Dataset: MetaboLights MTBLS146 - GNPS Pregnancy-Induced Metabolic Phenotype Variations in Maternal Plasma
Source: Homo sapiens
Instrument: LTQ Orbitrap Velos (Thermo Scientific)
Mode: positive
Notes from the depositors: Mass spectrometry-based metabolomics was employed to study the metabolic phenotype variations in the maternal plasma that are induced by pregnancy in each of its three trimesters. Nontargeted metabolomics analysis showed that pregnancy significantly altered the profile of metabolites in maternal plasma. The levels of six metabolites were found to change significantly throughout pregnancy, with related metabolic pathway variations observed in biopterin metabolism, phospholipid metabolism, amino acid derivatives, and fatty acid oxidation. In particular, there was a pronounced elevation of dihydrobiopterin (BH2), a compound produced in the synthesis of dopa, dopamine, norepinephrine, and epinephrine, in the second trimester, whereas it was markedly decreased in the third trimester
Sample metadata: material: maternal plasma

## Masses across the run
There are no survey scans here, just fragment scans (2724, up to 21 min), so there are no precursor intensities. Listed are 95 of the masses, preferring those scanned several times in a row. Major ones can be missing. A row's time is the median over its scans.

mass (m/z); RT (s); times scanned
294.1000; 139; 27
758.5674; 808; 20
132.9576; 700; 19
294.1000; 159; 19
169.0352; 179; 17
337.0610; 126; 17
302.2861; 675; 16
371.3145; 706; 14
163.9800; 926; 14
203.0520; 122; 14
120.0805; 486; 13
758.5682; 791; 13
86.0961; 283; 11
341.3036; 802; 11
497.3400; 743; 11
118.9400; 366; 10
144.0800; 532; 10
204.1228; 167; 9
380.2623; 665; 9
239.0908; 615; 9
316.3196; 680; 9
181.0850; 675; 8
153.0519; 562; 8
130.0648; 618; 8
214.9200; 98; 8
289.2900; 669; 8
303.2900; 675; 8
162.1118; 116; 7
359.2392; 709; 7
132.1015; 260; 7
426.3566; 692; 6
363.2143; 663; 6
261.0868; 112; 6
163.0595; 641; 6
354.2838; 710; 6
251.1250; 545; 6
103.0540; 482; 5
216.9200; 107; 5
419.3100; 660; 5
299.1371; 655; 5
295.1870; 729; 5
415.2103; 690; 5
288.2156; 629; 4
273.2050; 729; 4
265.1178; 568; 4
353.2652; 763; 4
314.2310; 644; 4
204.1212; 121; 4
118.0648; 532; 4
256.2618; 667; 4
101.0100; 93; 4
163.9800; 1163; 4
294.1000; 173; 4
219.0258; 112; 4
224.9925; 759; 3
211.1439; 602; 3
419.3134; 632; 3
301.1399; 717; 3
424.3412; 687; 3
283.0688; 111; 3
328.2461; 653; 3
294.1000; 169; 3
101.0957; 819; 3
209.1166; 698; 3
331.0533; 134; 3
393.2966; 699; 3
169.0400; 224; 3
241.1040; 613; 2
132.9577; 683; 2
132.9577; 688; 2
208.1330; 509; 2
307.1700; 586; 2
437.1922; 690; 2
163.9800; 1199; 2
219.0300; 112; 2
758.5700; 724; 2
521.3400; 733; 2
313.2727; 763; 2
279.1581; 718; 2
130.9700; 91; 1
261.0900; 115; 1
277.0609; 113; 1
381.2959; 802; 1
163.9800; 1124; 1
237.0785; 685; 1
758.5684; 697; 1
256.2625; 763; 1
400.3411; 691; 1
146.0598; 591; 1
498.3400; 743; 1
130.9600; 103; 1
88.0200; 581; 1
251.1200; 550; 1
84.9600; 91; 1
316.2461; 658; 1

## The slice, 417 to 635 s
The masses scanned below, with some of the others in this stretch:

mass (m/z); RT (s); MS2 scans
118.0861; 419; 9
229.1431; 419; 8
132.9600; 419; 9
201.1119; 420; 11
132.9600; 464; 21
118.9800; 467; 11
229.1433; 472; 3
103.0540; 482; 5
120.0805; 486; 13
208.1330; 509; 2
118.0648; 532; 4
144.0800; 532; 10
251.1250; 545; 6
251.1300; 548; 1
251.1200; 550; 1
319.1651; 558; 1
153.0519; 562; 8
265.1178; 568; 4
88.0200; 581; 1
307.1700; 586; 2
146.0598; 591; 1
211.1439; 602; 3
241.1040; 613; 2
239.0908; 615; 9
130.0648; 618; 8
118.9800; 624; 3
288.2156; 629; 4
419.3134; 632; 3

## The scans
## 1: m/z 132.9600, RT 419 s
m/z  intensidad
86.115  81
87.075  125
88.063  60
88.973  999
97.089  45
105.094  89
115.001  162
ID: Reads as inorganic or metal-containing ion. A better scan would help confirm this.

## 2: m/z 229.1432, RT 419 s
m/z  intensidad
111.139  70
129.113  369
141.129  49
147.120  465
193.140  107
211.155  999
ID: Best ion formula, uncertain: C12H21O4+. A better scan would help confirm this. Much of the strong signal is not assigned to this ion.

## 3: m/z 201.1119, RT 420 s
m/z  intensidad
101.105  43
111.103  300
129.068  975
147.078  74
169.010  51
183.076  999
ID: Best ion formula, uncertain: C10H17O4+. A better scan would help confirm this. Much of the strong signal is not assigned to this ion.

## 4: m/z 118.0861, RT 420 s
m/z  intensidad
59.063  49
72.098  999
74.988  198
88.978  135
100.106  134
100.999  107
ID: Composition C5H12NO2+; not identified further. A better scan would help confirm this. Much of the strong signal is not assigned to this ion.

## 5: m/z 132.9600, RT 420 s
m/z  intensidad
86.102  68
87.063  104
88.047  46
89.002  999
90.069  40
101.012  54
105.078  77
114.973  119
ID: Reads as inorganic or metal-containing ion. A better scan would help confirm this.

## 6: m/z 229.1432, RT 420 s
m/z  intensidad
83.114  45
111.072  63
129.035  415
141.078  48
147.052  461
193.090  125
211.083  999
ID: Best ion formula, uncertain: C12H21O4+. A better scan would help confirm this. Much of the strong signal is not assigned to this ion.

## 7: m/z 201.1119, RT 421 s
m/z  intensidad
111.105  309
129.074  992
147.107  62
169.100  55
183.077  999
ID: Best ion formula, uncertain: C10H17O4+. A better scan would help confirm this. Much of the strong signal is not assigned to this ion.

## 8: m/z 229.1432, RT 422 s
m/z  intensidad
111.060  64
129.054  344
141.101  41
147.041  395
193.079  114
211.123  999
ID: Best ion formula, uncertain: C12H21O4+. A better scan would help confirm this. Much of the strong signal is not assigned to this ion.

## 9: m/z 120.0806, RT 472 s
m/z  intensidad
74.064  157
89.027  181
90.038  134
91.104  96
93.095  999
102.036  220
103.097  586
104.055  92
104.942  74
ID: Composition C8H10N+; not identified further. A better scan would help confirm this. Much of the strong signal is not assigned to this ion.

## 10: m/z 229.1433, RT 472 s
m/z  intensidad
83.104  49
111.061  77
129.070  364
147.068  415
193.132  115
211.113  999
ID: Best ion formula, uncertain: C12H21O4+. A better scan would help confirm this. Much of the strong signal is not assigned to this ion.

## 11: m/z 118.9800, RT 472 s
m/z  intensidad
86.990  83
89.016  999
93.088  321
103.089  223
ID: Reads as inorganic or metal-containing ion. A better scan would help confirm this.

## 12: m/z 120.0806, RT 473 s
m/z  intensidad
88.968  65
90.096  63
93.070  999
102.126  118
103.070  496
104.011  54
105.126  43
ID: Best ion formula, uncertain: C8H10N+.
Peak formulas, by exact mass: 93.070 C7H9+ loss of HCN

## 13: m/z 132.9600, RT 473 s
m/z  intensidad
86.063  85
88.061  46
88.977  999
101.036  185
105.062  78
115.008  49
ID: Reads as inorganic or metal-containing ion. A better scan would help confirm this.

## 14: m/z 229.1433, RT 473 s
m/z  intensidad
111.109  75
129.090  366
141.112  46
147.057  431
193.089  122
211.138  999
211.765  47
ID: Best ion formula, uncertain: C12H21O4+. A better scan would help confirm this. Much of the strong signal is not assigned to this ion.

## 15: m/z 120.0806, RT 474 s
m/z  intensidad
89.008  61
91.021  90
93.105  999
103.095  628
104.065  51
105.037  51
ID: Best ion formula, uncertain: C8H10N+. A better scan would help confirm this. Much of the strong signal is not assigned to this ion.

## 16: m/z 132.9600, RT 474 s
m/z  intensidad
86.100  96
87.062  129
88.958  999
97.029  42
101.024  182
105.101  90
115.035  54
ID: Reads as inorganic or metal-containing ion. A better scan would help confirm this.

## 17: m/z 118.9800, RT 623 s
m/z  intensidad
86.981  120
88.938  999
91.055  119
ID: Reads as inorganic or metal-containing ion. A better scan would help confirm this.

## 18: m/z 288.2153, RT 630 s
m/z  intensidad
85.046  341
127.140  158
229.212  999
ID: Best ion formula, uncertain: C15H30NO4+. A better scan would help confirm this. Much of the strong signal is not assigned to this ion.

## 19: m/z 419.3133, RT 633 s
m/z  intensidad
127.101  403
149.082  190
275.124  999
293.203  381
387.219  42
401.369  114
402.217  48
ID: Best ion formula, uncertain: C26H43O4+. A better scan would help confirm this. Much of the strong signal is not assigned to this ion.

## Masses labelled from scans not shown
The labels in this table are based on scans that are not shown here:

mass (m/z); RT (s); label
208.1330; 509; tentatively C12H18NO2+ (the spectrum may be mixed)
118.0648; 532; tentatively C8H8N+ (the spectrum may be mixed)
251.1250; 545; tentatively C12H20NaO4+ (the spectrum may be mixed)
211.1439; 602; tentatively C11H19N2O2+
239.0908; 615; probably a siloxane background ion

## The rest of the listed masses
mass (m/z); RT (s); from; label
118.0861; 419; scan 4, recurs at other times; probably C5H12NO2+ (the spectrum may be mixed) (perhaps background, or a peak's tail)
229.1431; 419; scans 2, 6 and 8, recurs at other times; tentatively C12H21O4+ (the spectrum may be mixed) (perhaps background, or a peak's tail)
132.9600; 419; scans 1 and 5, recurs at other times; probably an inorganic or metal-containing ion (perhaps background, or a peak's tail)
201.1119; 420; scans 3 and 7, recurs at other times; tentatively C10H17O4+ (the spectrum may be mixed) (perhaps background, or a peak's tail)
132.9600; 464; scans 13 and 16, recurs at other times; probably an inorganic or metal-containing ion (perhaps background, or a peak's tail)
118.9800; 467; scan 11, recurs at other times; probably an inorganic or metal-containing ion (perhaps background, or a peak's tail)
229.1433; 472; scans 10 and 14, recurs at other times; tentatively C12H21O4+ (the spectrum may be mixed) (perhaps background, or a peak's tail)
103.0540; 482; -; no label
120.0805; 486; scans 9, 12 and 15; probably C8H10N+ (the spectrum may be mixed)
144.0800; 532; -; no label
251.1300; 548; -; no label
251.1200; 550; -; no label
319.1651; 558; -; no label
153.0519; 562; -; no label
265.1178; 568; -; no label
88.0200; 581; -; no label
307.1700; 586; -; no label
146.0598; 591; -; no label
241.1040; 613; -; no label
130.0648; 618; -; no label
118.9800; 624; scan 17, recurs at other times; probably an inorganic or metal-containing ion (perhaps background, or a peak's tail)
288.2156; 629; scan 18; tentatively C15H30NO4+ (the spectrum may be mixed)
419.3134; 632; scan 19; tentatively C26H43O4+ (the spectrum may be mixed)